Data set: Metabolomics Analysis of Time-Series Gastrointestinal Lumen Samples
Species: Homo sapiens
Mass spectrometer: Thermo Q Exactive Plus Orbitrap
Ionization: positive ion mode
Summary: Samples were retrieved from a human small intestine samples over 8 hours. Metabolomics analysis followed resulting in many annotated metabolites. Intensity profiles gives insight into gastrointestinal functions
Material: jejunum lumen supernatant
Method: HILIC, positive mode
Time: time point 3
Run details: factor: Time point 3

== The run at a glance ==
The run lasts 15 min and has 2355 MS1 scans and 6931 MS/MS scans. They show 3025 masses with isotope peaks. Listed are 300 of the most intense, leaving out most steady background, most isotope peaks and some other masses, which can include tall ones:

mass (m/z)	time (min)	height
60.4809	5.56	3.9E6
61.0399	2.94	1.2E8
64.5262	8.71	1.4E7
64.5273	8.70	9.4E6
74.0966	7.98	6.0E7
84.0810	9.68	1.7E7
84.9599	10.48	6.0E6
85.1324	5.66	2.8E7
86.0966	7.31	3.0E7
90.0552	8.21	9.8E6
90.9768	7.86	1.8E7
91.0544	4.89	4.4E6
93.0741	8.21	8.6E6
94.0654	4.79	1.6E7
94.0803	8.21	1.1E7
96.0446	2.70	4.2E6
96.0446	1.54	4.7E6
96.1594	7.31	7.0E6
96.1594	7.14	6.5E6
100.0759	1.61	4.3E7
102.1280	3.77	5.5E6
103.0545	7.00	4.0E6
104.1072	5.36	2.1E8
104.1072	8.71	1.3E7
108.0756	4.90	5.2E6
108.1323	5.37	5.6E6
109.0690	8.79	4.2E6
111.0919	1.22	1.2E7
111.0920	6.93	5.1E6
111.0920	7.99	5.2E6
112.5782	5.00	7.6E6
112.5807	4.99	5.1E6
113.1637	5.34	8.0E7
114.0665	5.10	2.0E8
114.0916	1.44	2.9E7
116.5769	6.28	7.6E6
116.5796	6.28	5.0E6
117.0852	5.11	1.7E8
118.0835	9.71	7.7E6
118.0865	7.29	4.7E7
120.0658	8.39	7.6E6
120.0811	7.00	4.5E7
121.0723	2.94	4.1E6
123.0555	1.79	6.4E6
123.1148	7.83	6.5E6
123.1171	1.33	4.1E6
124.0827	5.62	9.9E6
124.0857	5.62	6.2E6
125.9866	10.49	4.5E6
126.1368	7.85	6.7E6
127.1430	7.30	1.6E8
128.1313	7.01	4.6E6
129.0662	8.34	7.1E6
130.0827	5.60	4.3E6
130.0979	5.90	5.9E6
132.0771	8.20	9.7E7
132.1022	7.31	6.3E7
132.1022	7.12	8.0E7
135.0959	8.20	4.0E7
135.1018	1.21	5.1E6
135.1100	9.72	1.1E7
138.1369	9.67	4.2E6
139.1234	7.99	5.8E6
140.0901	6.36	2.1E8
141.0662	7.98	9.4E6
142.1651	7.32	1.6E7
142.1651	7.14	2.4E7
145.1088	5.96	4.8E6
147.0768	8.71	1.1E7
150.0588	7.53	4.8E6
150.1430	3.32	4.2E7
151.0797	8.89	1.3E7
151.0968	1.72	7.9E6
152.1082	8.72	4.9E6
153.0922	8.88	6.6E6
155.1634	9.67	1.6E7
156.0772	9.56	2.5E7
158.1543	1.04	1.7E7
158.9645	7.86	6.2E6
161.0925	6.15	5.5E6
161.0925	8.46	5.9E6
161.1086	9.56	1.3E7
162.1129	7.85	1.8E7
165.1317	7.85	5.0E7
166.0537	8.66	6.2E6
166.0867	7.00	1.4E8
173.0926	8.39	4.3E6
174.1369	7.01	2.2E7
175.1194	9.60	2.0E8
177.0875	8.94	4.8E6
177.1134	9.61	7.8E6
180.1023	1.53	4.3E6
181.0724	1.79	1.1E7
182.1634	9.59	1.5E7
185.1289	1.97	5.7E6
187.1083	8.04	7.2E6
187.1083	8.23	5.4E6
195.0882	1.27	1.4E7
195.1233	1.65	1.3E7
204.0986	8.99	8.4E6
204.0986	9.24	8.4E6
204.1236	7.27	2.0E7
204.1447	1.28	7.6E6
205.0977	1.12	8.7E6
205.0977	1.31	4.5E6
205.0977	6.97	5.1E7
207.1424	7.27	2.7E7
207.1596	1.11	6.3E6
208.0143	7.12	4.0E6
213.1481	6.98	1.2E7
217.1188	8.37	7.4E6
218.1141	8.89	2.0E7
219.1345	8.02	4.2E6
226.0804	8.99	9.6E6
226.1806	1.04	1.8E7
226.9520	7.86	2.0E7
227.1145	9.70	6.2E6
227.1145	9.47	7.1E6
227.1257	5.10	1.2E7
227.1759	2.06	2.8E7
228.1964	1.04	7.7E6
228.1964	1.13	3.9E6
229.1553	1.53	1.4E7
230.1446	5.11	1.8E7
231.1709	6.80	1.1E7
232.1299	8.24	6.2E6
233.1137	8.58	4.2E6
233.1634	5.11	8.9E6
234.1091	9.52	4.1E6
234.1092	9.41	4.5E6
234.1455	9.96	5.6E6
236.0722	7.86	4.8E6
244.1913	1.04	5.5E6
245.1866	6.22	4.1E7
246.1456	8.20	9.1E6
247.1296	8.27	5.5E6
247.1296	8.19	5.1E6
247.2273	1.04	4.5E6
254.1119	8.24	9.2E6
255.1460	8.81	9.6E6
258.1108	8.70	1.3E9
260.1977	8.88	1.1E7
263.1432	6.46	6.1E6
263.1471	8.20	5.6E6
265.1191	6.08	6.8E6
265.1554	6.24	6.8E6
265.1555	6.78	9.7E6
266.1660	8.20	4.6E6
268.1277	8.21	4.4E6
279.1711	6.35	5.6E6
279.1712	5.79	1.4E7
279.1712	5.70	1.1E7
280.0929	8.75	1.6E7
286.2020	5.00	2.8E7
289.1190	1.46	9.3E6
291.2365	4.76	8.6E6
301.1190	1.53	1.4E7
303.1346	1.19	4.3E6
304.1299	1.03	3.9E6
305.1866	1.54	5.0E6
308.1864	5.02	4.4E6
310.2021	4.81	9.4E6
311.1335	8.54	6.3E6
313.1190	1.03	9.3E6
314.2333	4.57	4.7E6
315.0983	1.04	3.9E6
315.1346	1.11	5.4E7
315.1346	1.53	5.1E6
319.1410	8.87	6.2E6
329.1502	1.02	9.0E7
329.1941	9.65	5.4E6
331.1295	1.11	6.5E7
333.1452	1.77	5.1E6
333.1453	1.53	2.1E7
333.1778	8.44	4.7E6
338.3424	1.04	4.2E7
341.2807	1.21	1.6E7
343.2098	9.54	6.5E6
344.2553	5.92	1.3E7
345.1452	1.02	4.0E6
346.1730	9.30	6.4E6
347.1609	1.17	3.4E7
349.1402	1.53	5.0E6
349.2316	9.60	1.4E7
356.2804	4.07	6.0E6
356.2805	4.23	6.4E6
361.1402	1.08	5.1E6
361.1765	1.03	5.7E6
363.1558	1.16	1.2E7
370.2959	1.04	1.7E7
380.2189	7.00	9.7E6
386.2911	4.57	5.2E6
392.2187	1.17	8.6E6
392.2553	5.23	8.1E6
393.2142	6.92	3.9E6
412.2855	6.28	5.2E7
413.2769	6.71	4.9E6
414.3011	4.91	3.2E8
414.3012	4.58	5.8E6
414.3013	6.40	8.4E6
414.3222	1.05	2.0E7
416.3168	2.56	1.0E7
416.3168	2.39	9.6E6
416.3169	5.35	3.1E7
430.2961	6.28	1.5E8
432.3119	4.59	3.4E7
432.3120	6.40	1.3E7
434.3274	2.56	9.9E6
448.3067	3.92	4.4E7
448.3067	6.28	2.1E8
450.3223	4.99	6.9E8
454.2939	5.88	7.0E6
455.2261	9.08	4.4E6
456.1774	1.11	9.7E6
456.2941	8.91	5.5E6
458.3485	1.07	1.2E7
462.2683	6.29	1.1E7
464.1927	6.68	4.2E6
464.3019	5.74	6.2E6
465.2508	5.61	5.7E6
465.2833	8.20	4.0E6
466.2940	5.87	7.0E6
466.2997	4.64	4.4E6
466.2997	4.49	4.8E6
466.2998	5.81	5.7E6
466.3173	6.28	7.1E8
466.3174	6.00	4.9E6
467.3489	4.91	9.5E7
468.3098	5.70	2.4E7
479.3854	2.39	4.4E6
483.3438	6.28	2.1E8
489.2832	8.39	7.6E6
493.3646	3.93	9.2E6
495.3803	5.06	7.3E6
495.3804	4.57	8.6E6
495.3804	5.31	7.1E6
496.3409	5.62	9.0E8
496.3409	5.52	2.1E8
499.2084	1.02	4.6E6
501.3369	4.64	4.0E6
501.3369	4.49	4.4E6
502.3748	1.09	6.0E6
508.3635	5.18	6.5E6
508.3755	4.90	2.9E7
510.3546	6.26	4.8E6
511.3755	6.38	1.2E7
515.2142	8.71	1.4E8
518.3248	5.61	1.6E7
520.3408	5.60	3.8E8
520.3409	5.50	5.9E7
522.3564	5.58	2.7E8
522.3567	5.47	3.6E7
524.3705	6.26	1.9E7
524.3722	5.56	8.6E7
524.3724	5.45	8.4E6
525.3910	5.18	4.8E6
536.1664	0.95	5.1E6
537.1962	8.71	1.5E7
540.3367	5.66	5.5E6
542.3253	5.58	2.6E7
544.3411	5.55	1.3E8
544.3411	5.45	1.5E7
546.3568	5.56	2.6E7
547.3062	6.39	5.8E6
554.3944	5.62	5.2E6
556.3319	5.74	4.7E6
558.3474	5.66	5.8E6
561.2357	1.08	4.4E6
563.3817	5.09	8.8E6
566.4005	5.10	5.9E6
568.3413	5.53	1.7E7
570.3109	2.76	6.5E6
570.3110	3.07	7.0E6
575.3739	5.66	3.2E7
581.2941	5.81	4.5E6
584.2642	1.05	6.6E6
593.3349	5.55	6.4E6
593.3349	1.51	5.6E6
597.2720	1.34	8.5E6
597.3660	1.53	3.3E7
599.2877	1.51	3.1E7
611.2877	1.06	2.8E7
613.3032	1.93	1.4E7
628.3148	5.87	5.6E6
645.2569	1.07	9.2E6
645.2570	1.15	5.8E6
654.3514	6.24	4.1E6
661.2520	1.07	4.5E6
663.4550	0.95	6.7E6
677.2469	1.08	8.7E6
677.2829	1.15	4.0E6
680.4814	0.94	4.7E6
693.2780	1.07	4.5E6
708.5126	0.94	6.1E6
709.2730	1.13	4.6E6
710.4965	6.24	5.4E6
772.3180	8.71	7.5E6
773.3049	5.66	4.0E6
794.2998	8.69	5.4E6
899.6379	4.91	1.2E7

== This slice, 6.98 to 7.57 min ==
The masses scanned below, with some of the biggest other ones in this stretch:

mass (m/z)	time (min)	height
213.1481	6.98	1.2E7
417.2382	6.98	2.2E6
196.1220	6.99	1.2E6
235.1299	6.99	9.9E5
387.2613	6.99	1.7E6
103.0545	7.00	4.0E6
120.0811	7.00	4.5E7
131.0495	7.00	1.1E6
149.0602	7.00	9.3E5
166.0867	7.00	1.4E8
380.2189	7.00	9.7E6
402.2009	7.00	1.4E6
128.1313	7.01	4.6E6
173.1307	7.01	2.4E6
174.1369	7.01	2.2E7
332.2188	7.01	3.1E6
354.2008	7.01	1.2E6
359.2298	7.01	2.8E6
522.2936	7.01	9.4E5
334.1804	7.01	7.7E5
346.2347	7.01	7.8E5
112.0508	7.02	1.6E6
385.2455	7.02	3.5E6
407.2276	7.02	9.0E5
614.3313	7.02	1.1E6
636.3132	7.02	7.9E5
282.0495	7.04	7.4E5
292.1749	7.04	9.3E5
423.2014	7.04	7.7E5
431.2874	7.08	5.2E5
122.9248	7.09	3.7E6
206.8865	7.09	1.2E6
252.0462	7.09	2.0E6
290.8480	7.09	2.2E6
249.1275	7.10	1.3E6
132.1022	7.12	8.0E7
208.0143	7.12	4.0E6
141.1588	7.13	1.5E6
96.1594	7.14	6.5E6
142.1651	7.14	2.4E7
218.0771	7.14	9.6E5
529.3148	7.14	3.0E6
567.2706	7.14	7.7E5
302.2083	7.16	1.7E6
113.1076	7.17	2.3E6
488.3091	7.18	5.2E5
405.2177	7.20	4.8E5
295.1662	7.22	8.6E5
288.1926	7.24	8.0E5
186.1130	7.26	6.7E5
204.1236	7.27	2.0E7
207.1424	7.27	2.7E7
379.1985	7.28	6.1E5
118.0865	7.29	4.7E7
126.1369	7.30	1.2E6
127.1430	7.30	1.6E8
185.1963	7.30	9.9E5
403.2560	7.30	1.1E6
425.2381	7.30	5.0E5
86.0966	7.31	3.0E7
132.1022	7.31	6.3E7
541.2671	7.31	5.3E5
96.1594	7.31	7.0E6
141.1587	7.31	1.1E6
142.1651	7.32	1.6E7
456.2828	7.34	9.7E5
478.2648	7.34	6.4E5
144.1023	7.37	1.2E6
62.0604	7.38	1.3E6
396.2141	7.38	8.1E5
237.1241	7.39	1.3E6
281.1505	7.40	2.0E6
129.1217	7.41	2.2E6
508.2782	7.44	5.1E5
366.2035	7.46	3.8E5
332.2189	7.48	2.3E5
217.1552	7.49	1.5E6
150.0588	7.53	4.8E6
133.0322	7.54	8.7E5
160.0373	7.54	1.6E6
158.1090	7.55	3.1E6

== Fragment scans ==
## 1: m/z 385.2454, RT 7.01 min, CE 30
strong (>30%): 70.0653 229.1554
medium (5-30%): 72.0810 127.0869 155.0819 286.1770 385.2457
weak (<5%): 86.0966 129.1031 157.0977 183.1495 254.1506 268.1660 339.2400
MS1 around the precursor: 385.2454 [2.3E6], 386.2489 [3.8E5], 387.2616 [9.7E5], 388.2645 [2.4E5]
Likely formula C18H32N4O5 ([M+H]+, ion C18H33N4O5+).
Peak formulas, by exact mass: 385.2457 C18H33N4O5+ precursor | 286.1770 C13H24N3O4+ (loss of C5H9NO) | 229.1554 C11H21N2O3+ | 155.0819 C7H11N2O2+ | 127.0869 C6H11N2O+ | 72.0810 C4H10N+ | 70.0653 C4H8N+
Structure candidates for C18H32N4O5 [M+H]+, most likely first: CCC(C)C(NC(=O)C1CCCN1C(=O)CNC(=O)C(N)C(C)C)C(=O)O (in silico): 0.12 | CC(C)CC(NC(=O)C1CCCN1C(=O)CNC(=O)C(N)C(C)C)C(=O)O (in silico): 0.07 | not listed: 0.81

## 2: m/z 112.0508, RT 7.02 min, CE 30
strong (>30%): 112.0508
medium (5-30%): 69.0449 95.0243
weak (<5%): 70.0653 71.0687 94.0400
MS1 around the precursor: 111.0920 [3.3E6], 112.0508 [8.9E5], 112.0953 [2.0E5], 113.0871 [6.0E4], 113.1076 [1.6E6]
The ion is C4H6N3O+.
Peak formulas, by exact mass: 112.0508 C4H6N3O+ precursor | 95.0243 C4H3N2O+ (loss of NH3) | 94.0400 C4H4N3+ (loss of H2O) | 69.0449 C3H5N2+ (loss of HNCO)

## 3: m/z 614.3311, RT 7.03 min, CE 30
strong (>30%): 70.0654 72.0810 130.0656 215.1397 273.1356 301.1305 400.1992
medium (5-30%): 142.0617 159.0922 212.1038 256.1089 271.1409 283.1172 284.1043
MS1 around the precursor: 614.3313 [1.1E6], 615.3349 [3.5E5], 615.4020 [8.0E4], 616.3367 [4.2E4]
Likely formula C30H43N7O7 ([M+H]+, ion C30H44N7O7+).
Peak formulas, by exact mass: 400.1992 C20H26N5O4+ | 301.1305 C15H17N4O3+ | 284.1043 C15H14N3O3+ | 283.1172 C12H17N3O5+• | 273.1356 C14H17N4O2+ | 271.1409 C11H19N4O4+ | 256.1089 C14H14N3O2+ | 215.1397 C10H19N2O3+ | 212.1038 C9H14N3O3+ | 159.0922 C10H11N2+ | 142.0617 C5H8N3O2+ | 130.0656 C9H8N+ | 72.0810 C4H10N+ | 70.0654 C4H8N+
Structure candidates for C30H43N7O7 [M+H]+, most likely first: CC(C)C(NC(=O)C1CCCN1C(=O)C(NC(=O)C(Cc1c[nH]c2ccccc12)NC(=O)C(N)CC(N)=O)C(C)C)C(=O)O (in silico): 0.20 | not listed: 0.80

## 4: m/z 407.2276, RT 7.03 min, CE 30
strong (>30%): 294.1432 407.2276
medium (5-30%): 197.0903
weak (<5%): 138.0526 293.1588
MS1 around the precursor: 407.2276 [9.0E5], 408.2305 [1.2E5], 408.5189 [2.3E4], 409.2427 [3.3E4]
Comes out with scan 1, and the two masses fit one molecule, C18H32N4O5, as [M+H]+ there and [M+Na]+ here. So this ion is probably C18H32N4NaO5+.
Peak formulas, by exact mass: 407.2276 C18H32N4NaO5+ precursor | 294.1432 C12H21N3NaO4+ | 197.0903 C7H14N2NaO3+

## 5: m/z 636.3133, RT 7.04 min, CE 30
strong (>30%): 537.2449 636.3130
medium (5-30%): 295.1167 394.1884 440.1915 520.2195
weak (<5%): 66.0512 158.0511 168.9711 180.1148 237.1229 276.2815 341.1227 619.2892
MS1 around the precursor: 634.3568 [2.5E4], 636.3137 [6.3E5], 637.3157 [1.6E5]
Elutes with scan 3, and the two masses fit one molecule, C30H43N7O7, as [M+H]+ there and [M+Na]+ here. That would make the ion C30H43N7NaO7+.
Peak formulas, by exact mass: 636.3130 C30H43N7NaO7+ precursor | 537.2449 C25H34N6NaO6+ (loss of C5H9NO) | 520.2195 C27H30N5O6+ | 440.1915 C20H27N5NaO5+ | 394.1884 C21H24N5O3+ | 341.1227 C15H18N4NaO4+
Structure candidates for C30H43N7O7 [M+Na]+, most likely first: CC(C)C(NC(=O)C1CCCN1C(=O)C(NC(=O)C(Cc1c[nH]c2ccccc12)NC(=O)C(N)CC(N)=O)C(C)C)C(=O)O (in silico): 0.17 | not listed: 0.83

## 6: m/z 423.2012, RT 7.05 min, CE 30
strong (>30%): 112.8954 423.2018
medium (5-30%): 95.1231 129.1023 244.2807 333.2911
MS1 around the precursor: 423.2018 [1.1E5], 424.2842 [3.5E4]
Appears at about the same time as scan 1, and together they fit one molecule, C18H32N4O5, as [M+H]+ there and [M+K]+ here. So this ion is probably C18H32KN4O5+.

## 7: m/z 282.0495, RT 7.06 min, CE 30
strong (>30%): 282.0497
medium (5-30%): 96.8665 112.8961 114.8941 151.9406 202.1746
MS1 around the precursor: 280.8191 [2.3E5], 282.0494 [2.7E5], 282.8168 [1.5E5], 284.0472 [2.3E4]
Likely inorganic or metal-containing ion.

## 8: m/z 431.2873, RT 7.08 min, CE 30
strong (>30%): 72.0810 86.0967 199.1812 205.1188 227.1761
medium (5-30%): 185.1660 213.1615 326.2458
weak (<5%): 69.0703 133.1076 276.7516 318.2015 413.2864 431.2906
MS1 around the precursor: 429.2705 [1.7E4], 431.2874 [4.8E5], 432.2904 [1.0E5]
Likely formula C20H38N4O6 ([M+H]+, ion C20H39N4O6+).
Peak formulas, by exact mass: 431.2906 C20H39N4O6+ precursor | 227.1761 C12H23N2O2+ | 205.1188 C8H17N2O4+ | 199.1812 C11H23N2O+ | 185.1660 C10H21N2O+ | 86.0967 C5H12N+ | 72.0810 C4H10N+

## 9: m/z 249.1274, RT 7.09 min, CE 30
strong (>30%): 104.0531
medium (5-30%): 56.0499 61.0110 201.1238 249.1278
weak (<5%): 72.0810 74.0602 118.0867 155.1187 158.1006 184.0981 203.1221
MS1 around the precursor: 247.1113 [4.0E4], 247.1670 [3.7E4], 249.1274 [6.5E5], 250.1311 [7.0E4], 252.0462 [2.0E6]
C10H20N2O3S, seen as [M+H]+. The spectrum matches met-val, CSCCC(N)C(=O)NC(C(=O)O)C(C)C (MSI level 2). A positional isomer or stereoisomer could give the same spectrum.
Peak formulas, by exact mass: 249.1278 C10H21N2O3S+ precursor | 203.1221 C9H19N2OS+ (loss of CH2O2) | 201.1238 C9H17N2O3+ (loss of CH4S) | 184.0981 C9H14NO3+ | 158.1006 C8H16NS+ (loss of C2H5NO3) | 155.1187 C8H15N2O+ (loss of C2H6O2S) | 118.0867 C5H12NO2+ | 104.0531 C4H10NS+ | 74.0602 C3H8NO+ | 72.0810 C4H10N+ valine immonium | 61.0110 C2H5S+ | 56.0499 C3H6N+

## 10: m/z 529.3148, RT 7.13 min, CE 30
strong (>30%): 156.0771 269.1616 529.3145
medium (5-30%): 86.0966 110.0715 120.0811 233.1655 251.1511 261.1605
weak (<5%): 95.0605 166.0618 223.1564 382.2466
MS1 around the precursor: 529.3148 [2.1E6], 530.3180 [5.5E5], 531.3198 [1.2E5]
The ion is C27H41N6O5+. Likely class: Polypeptides.
Peak formulas, by exact mass: 529.3145 C27H41N6O5+ precursor | 269.1616 C12H21N4O3+ | 261.1605 C15H21N2O2+ | 251.1511 C12H19N4O2+ | 233.1655 C14H21N2O+ | 156.0771 C6H10N3O2+ | 120.0811 C8H10N+ | 110.0715 C5H8N3+ | 86.0966 C5H12N+

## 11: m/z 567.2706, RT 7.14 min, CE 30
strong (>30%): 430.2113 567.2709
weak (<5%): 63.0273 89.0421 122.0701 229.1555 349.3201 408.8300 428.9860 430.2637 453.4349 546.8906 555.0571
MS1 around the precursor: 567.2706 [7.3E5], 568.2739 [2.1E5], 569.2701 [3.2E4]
Likely formula C27H40N6O5 ([M+K]+, ion C27H40KN6O5+). This ion alone may not settle the call.
Peak formulas, by exact mass: 567.2709 C27H40KN6O5+ precursor | 430.2113 C21H33KN3O4+ | 229.1555 C11H21N2O3+

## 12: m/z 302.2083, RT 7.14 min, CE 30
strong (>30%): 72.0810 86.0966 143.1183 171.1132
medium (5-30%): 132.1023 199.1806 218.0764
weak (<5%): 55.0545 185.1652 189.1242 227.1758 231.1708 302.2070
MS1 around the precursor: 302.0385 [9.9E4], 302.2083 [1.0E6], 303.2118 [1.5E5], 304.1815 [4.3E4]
Likely formula C14H27N3O4 ([M+H]+, ion C14H28N3O4+).
Peak formulas, by exact mass: 302.2070 C14H28N3O4+ precursor | 231.1708 C11H23N2O3+ (loss of C3H5NO) | 199.1806 C11H23N2O+ | 171.1132 C8H15N2O2+ | 143.1183 C7H15N2O+ | 132.1023 C6H14NO2+ | 86.0966 C5H12N+ | 72.0810 C4H10N+
Structure candidates for C14H27N3O4 [M+H]+, most likely first: Ala-Val-Ile, CCC(C)C(NC(=O)C(NC(=O)C(C)N)C(C)C)C(=O)O: 0.17 | Ala-Val-Leu, CC(C)CC(NC(=O)C(NC(=O)C(C)N)C(C)C)C(=O)O: 0.12 | not listed: 0.71

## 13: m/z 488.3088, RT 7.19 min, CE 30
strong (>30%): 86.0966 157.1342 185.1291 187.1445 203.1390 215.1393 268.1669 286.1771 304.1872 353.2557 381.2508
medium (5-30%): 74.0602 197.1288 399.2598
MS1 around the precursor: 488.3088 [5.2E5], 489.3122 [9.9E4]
Likely formula C22H41N5O7 ([M+H]+, ion C22H42N5O7+).
Peak formulas, by exact mass: 381.2508 C19H33N4O4+ | 353.2557 C18H33N4O3+ | 304.1872 C13H26N3O5+ | 286.1771 C13H24N3O4+ | 268.1669 C13H22N3O3+ | 215.1393 C10H19N2O3+ | 203.1390 C9H19N2O3+ | 197.1288 C10H17N2O2+ | 187.1445 C9H19N2O2+ | 185.1291 C9H17N2O2+ | 157.1342 C8H17N2O+ | 86.0966 C5H12N+ | 74.0602 C3H8NO+
Structure candidates for C22H41N5O7 [M+H]+, most likely first: CC(C)CC(NC(=O)C(C)N)C(=O)NC(C(=O)NC(CC(C)C)C(=O)NC(C)C(=O)O)C(C)O (in silico): 0.12 | not listed: 0.88

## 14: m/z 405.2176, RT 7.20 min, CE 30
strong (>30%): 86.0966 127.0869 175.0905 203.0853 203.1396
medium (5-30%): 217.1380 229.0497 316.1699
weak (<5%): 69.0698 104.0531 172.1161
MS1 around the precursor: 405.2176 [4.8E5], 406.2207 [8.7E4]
Likely formula C17H32N4O5S ([M+H]+, ion C17H33N4O5S+). Likely class: Polypeptides.
Peak formulas, by exact mass: 316.1699 C14H26N3O3S+ (loss of C3H7NO2) | 217.1380 C10H21N2OS+ | 203.1396 C9H19N2O3+ | 175.0905 C7H15N2OS+ | 127.0869 C6H11N2O+ | 86.0966 C5H12N+

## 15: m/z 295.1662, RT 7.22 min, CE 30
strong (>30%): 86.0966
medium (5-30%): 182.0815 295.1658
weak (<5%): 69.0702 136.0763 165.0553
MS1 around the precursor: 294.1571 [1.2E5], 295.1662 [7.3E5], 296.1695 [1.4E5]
Tentatively H-Leu-Tyr-OH, CC(C)CC(N)C(=O)NC(Cc1ccc(O)cc1)C(=O)O or a related isomer (C15H22N2O4, [M+H]+).
Peak formulas, by exact mass: 295.1658 C15H23N2O4+ precursor | 182.0815 C9H12NO3+ | 136.0763 C8H10NO+ | 86.0966 C5H12N+ | 69.0702 C5H9+

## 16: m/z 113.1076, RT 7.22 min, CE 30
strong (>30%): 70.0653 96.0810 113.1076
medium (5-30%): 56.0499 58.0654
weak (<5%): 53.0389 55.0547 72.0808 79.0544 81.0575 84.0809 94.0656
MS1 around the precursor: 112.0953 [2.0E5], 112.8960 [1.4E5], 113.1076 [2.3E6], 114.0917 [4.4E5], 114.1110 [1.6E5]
The ion is C6H13N2+.
Peak formulas, by exact mass: 113.1076 C6H13N2+ precursor | 96.0810 C6H10N+ (loss of NH3) | 70.0653 C4H8N+ (loss of C2H5N) | 58.0654 C3H8N+ (loss of C3H5N) | 56.0499 C3H6N+ (loss of C3H7N)

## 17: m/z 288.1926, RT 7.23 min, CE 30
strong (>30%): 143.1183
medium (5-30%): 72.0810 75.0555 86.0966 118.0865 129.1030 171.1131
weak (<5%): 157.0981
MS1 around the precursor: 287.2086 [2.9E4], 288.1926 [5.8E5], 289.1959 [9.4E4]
Likely formula C13H25N3O4 ([M+H]+, ion C13H26N3O4+).
Peak formulas, by exact mass: 171.1131 C8H15N2O2+ | 143.1183 C7H15N2O+ | 129.1030 C6H13N2O+ | 118.0865 C5H12NO2+ | 86.0966 C5H12N+ | 75.0555 C2H7N2O+ | 72.0810 C4H10N+
Structure candidates for C13H25N3O4 [M+H]+, most likely first: Gly-Ile-Val, CCC(C)C(NC(=O)CN)C(=O)NC(C(=O)O)C(C)C: 0.23 | Gly-Leu-Val, CC(C)CC(NC(=O)CN)C(=O)NC(C(=O)O)C(C)C: 0.07 | not listed: 0.70

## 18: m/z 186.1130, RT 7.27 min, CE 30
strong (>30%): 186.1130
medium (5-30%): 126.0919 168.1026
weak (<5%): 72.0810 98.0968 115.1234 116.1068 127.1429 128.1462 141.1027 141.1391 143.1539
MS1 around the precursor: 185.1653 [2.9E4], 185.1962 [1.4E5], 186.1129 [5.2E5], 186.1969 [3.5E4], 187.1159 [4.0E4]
Likely formula C9H15NO3 ([M+H]+, ion C9H16NO3+).
Peak formulas, by exact mass: 186.1130 C9H16NO3+ precursor | 168.1026 C9H14NO2+ (loss of H2O) | 126.0919 C7H12NO+ (loss of C2H4O2) | 116.1068 C6H14NO+ (loss of C3H2O2) | 98.0968 C6H12N+ (loss of C3H4O3) | 72.0810 C4H10N+
Structure candidates for C9H15NO3 [M+H]+, most likely first: Ecgonine, CN1C2CCC1C(C(=O)O)C(O)C2: 0.30 | 3-(2-oxoazepan-1-yl)propanoic acid, O=C(O)CCN1CCCCCC1=O: 0.06 | not listed: 0.64

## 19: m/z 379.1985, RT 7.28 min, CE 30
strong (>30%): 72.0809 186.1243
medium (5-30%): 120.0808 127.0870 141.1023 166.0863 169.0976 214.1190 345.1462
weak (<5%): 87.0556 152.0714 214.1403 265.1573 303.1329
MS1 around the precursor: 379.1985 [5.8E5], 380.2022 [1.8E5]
The ion is C18H27N4O5+.
Peak formulas, by exact mass: 214.1190 C9H16N3O3+ | 186.1243 C8H16N3O2+ | 169.0976 C8H13N2O2+ | 166.0863 C9H12NO2+ | 152.0714 C8H10NO2+ | 141.1023 C7H13N2O+ | 127.0870 C6H11N2O+ | 120.0808 C8H10N+ | 72.0809 C4H10N+

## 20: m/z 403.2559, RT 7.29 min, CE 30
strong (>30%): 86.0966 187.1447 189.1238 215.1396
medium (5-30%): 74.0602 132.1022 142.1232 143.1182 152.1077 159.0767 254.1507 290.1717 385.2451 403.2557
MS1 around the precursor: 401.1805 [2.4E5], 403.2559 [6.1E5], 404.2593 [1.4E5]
Likely formula C18H34N4O6 ([M+H]+, ion C18H35N4O6+).
Peak formulas, by exact mass: 403.2557 C18H35N4O6+ precursor | 385.2451 C18H33N4O5+ (loss of H2O) | 290.1717 C12H24N3O5+ | 254.1507 C12H20N3O3+ | 215.1396 C10H19N2O3+ | 189.1238 C8H17N2O3+ | 187.1447 C9H19N2O2+ | 159.0767 C6H11N2O3+ | 152.1077 C9H14NO+ | 143.1182 C7H15N2O+ | 142.1232 C8H16NO+ | 132.1022 C6H14NO2+ | 86.0966 C5H12N+ | 74.0602 C3H8NO+

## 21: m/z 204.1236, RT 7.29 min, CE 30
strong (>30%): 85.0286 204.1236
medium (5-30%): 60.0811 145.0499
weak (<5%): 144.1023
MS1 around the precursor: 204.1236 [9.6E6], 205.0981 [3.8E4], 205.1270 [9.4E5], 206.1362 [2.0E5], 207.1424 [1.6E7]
The ion is C9H18NO4+.
Peak formulas, by exact mass: 204.1236 C9H18NO4+ precursor | 145.0499 C6H9O4+ (loss of C3H9N) | 85.0286 C4H5O2+ | 60.0811 C3H10N+

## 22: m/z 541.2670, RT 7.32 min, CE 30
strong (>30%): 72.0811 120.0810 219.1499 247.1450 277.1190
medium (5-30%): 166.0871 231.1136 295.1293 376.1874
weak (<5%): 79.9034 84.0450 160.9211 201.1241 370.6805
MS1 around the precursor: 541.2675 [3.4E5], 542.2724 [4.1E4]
Likely formula C28H36N4O7 ([M+H]+, ion C28H37N4O7+).
Peak formulas, by exact mass: 376.1874 C19H26N3O5+ | 295.1293 C14H19N2O5+ | 277.1190 C14H17N2O4+ | 247.1450 C14H19N2O2+ | 231.1136 C13H15N2O2+ | 219.1499 C13H19N2O+ | 201.1241 C9H17N2O3+ | 166.0871 C9H12NO2+ | 120.0810 C8H10N+ | 72.0811 C4H10N+
Structure candidates for C28H36N4O7 [M+H]+, most likely first: CC(C)C(NC(=O)C(N)Cc1ccccc1)C(=O)NC(CCC(=O)O)C(=O)NC(Cc1ccccc1)C(=O)O (in silico): 0.17 | not listed: 0.83

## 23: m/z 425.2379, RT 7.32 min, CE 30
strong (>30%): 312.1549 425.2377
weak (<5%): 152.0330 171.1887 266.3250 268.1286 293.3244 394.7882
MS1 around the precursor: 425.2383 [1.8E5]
Comes out with scan 20, and the two masses fit one molecule, C18H34N4O6, as [M+H]+ there and [M+Na]+ here. So this ion is probably C18H34N4NaO6+.

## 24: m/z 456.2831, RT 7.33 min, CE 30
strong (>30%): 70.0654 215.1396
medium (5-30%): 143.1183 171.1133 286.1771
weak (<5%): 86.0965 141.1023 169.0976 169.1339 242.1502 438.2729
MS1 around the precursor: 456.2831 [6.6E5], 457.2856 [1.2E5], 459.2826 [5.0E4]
Tentatively CC(N)C(=O)NC(C)C(=O)N1CCCC1C(=O)NC(C(=O)NC(C(=O)O)C(C)C)C(C)C or a related isomer (C21H37N5O6, [M+H]+).
Peak formulas, by exact mass: 286.1771 C13H24N3O4+ | 215.1396 C10H19N2O3+ | 171.1133 C8H15N2O2+ | 143.1183 C7H15N2O+ | 70.0654 C4H8N+

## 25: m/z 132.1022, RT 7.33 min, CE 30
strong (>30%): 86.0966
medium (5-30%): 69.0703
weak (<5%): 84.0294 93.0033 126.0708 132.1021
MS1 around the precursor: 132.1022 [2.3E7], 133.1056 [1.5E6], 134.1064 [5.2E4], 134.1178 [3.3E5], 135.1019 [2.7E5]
The ion is C6H14NO2+. Likely class: Carboxylic acids and derivatives. May be an in-source fragment.
Peak formulas, by exact mass: 132.1021 C6H14NO2+ precursor | 86.0966 C5H12N+ (loss of CH2O2) | 69.0703 C5H9+ (loss of CH5NO2)

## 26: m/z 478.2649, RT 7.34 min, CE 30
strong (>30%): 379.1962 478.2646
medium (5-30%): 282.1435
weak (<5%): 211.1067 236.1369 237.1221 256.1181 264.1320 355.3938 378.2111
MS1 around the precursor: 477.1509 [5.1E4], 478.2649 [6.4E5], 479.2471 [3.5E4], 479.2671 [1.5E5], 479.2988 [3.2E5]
Comes out with scan 24, and together they fit one molecule, C21H37N5O6, as [M+H]+ there and [M+Na]+ here. That would make the ion C21H37N5NaO6+.
Peak formulas, by exact mass: 478.2646 C21H37N5NaO6+ precursor | 379.1962 C16H28N4NaO5+ (loss of C5H9NO) | 282.1435 C11H21N3NaO4+

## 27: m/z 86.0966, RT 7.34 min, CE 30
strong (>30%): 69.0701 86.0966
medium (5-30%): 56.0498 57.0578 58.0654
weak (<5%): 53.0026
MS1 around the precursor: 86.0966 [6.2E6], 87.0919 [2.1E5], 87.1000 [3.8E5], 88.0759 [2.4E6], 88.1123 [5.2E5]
Comes out with scan 25, whose fragments include this mass, so it may be a piece formed before the scan. From this scan alone: The ion is C5H12N+.
Peak formulas, by exact mass: 86.0966 C5H12N+ precursor | 69.0701 C5H9+ (loss of NH3) | 58.0654 C3H8N+ (loss of C2H4) | 56.0498 C3H6N+ (loss of C2H6)

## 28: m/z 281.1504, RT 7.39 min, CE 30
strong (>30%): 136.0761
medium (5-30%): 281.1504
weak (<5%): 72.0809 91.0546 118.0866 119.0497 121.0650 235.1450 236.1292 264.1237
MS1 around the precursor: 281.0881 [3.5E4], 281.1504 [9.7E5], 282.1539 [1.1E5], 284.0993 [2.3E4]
Tyrosyl-Valine, C14H20N2O4, [M+H]+, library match (level 2). SMILES C(N)(Cc1ccc(O)cc1)C(=O)NC(C(=O)O)C(C)C Regioisomers cannot be ruled out by MS2.
Peak formulas, by exact mass: 281.1504 C14H21N2O4+ precursor | 264.1237 C14H18NO4+ (loss of NH3) | 236.1292 C13H18NO3+ (loss of CH3NO) | 235.1450 C13H19N2O2+ (loss of CH2O2) | 136.0761 C8H10NO+ tyrosine immonium | 121.0650 C8H9O+ | 119.0497 C8H7O+ | 118.0866 C5H12NO2+ | 91.0546 C7H7+ benzyl/tropylium | 72.0809 C4H10N+ valine immonium

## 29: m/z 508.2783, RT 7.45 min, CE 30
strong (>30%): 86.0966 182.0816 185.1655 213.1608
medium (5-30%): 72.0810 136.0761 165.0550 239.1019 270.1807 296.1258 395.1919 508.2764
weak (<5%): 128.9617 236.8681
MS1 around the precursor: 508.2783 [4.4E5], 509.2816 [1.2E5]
Likely formula C24H37N5O7 ([M+H]+, ion C24H38N5O7+). Likely class: Polypeptides.
Peak formulas, by exact mass: 508.2764 C24H38N5O7+ precursor | 296.1258 C15H20O6+• | 239.1019 C9H13N5O3+• | 213.1608 C11H21N2O2+ | 185.1655 C10H21N2O+ | 182.0816 C9H12NO3+ | 165.0550 C9H9O3+ | 136.0761 C8H10NO+ | 86.0966 C5H12N+ | 72.0810 C4H10N+
Structure candidates for C24H37N5O7 [M+H]+, most likely first: CCC(C)C(N)C(=O)NC(C(=O)NCC(=O)NCC(=O)NC(Cc1ccc(O)cc1)C(=O)O)C(C)C (in silico): 0.20 | not listed: 0.80

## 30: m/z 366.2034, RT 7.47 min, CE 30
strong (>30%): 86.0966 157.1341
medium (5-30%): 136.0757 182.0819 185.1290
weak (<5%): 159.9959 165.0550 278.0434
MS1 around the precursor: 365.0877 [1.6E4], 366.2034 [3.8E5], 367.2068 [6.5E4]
Tentative composition C18H28N3O5+. This ion alone may not settle the call.
Peak formulas, by exact mass: 185.1290 C9H17N2O2+ | 182.0819 C9H12NO3+ | 165.0550 C9H9O3+ | 157.1341 C8H17N2O+ | 136.0757 C8H10NO+ | 86.0966 C5H12N+

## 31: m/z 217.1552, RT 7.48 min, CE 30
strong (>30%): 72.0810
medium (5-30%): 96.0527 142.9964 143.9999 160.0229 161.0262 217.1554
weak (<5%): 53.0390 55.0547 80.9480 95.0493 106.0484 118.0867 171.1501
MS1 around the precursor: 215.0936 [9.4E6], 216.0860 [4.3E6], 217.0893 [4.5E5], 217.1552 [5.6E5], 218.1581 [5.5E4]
Likely formula C10H20N2O3 ([M+H]+, ion C10H21N2O3+).
Peak formulas, by exact mass: 217.1554 C10H21N2O3+ precursor | 118.0867 C5H12NO2+ (loss of C5H9NO) | 72.0810 C4H10N+ | 55.0547 C4H7+
Structure candidates for C10H20N2O3 [M+H]+, most likely first: Valylvaline, CC(C)C(N)C(=O)NC(C(=O)O)C(C)C: 0.15 | not listed: 0.85

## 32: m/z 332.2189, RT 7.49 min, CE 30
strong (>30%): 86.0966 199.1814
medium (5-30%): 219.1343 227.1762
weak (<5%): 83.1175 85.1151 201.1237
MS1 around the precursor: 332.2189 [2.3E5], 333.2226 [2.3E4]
Likely formula C15H29N3O5 ([M+H]+, ion C15H30N3O5+).
Peak formulas, by exact mass: 227.1762 C12H23N2O2+ | 219.1343 C9H19N2O4+ | 199.1814 C11H23N2O+ | 86.0966 C5H12N+

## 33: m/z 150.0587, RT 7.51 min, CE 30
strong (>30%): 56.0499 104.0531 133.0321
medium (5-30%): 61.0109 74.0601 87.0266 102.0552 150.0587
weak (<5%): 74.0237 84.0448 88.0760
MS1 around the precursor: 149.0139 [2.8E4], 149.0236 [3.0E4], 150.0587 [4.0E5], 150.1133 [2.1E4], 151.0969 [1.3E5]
Neutral formula C5H11NO2S ([M+H]+); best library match Methionine, SMILES CSCCC(N)C(=O)O.
Peak formulas, by exact mass: 150.0587 C5H12NO2S+ precursor | 133.0321 C5H9O2S+ (loss of NH3) | 104.0531 C4H10NS+ (loss of CH2O2) | 102.0552 C4H8NO2+ (loss of CH4S) | 87.0266 C4H7S+ (loss of CH5NO2) | 74.0601 C3H8NO+ (loss of C2H4OS) | 74.0237 C2H4NO2+ (loss of C3H8S) | 61.0109 C2H5S+ (loss of C3H7NO2) | 56.0499 C3H6N+ (loss of C2H6O2S)

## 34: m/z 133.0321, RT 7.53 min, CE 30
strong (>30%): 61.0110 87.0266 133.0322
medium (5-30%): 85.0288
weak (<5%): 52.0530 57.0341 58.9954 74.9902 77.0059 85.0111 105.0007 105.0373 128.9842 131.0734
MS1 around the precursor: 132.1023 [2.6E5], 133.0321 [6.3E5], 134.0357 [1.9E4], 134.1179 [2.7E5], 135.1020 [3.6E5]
Elutes with scan 33, and together they fit one molecule, C5H11NO2S, as [M+H]+ there and [M+H-NH3]+ here. So this ion is probably C5H9O2S+.
Peak formulas, by exact mass: 133.0322 C5H9O2S+ precursor | 87.0266 C4H7S+ (loss of CH2O2) | 85.0288 C4H5O2+ (loss of CH4S) | 61.0110 C2H5S+ (loss of C3H4O2) | 58.9954 C2H3S+ (loss of C3H6O2) | 57.0341 C3H5O+ (loss of C2H4OS)

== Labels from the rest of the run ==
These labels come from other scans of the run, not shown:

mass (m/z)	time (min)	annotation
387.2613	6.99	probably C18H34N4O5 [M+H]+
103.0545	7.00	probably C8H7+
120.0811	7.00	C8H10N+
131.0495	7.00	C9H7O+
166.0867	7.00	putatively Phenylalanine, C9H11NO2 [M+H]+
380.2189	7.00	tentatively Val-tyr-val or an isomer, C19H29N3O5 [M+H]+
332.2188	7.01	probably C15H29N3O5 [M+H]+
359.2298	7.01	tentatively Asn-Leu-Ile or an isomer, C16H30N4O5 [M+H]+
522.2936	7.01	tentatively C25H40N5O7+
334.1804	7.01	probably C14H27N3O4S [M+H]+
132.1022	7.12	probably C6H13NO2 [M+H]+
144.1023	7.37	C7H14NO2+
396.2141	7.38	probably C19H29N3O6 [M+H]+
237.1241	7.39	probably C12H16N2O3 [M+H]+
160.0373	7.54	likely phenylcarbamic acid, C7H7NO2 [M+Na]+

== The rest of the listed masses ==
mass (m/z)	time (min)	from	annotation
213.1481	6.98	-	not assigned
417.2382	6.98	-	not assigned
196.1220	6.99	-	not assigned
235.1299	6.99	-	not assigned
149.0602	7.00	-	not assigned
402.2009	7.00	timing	probably [M+Na]+ of the molecule that gives 380.2189 (tentatively Val-tyr-val or an isomer)
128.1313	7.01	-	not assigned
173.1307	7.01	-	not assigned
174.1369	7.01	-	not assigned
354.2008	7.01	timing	probably [M+Na]+ of the molecule that gives 332.2188 (C15H29N3O5)
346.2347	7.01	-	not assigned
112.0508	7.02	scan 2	C4H6N3O+
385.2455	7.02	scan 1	probably C18H32N4O5 [M+H]+
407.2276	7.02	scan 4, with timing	probably [M+Na]+ of the molecule that gives 385.2455 (C18H32N4O5)
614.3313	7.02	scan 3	probably C30H43N7O7 [M+H]+
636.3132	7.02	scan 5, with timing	probably [M+Na]+ of the molecule that gives 614.3313 (C30H43N7O7)
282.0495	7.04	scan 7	probably an inorganic or metal-containing ion
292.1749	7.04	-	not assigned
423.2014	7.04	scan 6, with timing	probably [M+K]+ of the molecule that gives 385.2455 (C18H32N4O5)
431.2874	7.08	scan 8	probably C20H38N4O6 [M+H]+
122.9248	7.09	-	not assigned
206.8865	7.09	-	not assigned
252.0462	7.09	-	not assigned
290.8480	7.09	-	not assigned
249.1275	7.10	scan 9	putatively met-val, C10H20N2O3S [M+H]+
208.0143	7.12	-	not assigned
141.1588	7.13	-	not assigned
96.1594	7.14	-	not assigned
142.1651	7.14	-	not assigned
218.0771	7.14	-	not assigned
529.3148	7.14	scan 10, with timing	probably [M+H]+ of the molecule that gives 567.2706 (C27H40N6O5)
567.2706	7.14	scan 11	probably C27H40N6O5 [M+K]+
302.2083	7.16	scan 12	probably C14H27N3O4 [M+H]+
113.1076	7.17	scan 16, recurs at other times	C6H13N2+ (perhaps background, or a peak's tail)
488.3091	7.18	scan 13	probably C22H41N5O7 [M+H]+
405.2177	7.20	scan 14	probably C17H32N4O5S [M+H]+
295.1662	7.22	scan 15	tentatively H-Leu-Tyr-OH or an isomer, C15H22N2O4 [M+H]+
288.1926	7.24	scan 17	probably C13H25N3O4 [M+H]+
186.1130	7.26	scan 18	probably C9H15NO3 [M+H]+
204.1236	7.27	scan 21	C9H18NO4+
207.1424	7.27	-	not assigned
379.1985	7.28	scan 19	C18H27N4O5+
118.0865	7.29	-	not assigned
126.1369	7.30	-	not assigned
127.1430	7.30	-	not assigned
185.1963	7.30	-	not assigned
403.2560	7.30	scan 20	probably C18H34N4O6 [M+H]+
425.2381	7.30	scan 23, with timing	probably [M+Na]+ of the molecule that gives 403.2560 (C18H34N4O6)
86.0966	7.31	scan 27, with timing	C5H12N+, probably an in-source fragment of the molecule that gives 132.1022 (C6H14NO2+)
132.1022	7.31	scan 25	C6H14NO2+
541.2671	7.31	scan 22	probably C28H36N4O7 [M+H]+
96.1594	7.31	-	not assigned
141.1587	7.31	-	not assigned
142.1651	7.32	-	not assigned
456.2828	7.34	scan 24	tentatively CC(N)C(=O)NC(C)C(=O)N1CCCC1C(=O)NC(C(=O)NC(C(=O)O)C(C)C)C(C)C or an isomer, C21H37N5O6 [M+H]+
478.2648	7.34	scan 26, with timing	probably [M+Na]+ of the molecule that gives 456.2828 (C21H37N5O6)
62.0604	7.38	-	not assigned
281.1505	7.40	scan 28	putatively Tyrosyl-Valine, C14H20N2O4 [M+H]+
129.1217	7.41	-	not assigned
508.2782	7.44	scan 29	probably C24H37N5O7 [M+H]+
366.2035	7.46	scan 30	tentatively C18H28N3O5+
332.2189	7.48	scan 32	probably C15H29N3O5 [M+H]+
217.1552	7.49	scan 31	probably C10H20N2O3 [M+H]+
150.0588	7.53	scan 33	putatively Methionine, C5H11NO2S [M+H]+
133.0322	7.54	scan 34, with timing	probably [M+H-NH3]+ of the molecule that gives 150.0588 (putatively Methionine)
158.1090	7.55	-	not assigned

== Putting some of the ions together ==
- At 7.00 min, 2 masses probably come from one molecule, tentatively Val-tyr-val or an isomer (C19H29N3O5): 380.2189 [M+H]+ and 402.2009 [M+Na]+.
- At 7.01 min, 2 masses probably come from one molecule, C15H29N3O5: 332.2188 [M+H]+ and 354.2008 [M+Na]+.
- At 7.02 min, 3 masses probably come from one molecule, C18H32N4O5: 385.2455 [M+H]+, 407.2276 [M+Na]+ and 423.2014 [M+K]+.
- At 7.02 min, 2 masses probably come from one molecule, C30H43N7O7: 614.3313 [M+H]+ and 636.3132 [M+Na]+.
- At 7.14 min, 2 masses probably come from one molecule, C27H40N6O5: 567.2706 [M+K]+ and 529.3148 [M+H]+.
- At 7.30 min, 2 masses probably come from one molecule, C18H34N4O6: 403.2560 [M+H]+ and 425.2381 [M+Na]+.
- At 7.34 min, 2 masses probably come from one molecule, tentatively CC(N)C(=O)NC(C)C(=O)N1CCCC1C(=O)NC(C(=O)NC(C(=O)O)C(C)C)C(C)C or an isomer (C21H37N5O6): 456.2828 [M+H]+ and 478.2648 [M+Na]+.
- At 7.53 min, 2 masses probably come from one molecule, putatively Methionine (C5H11NO2S): 150.0588 [M+H]+ and 133.0322 [M+H-NH3]+.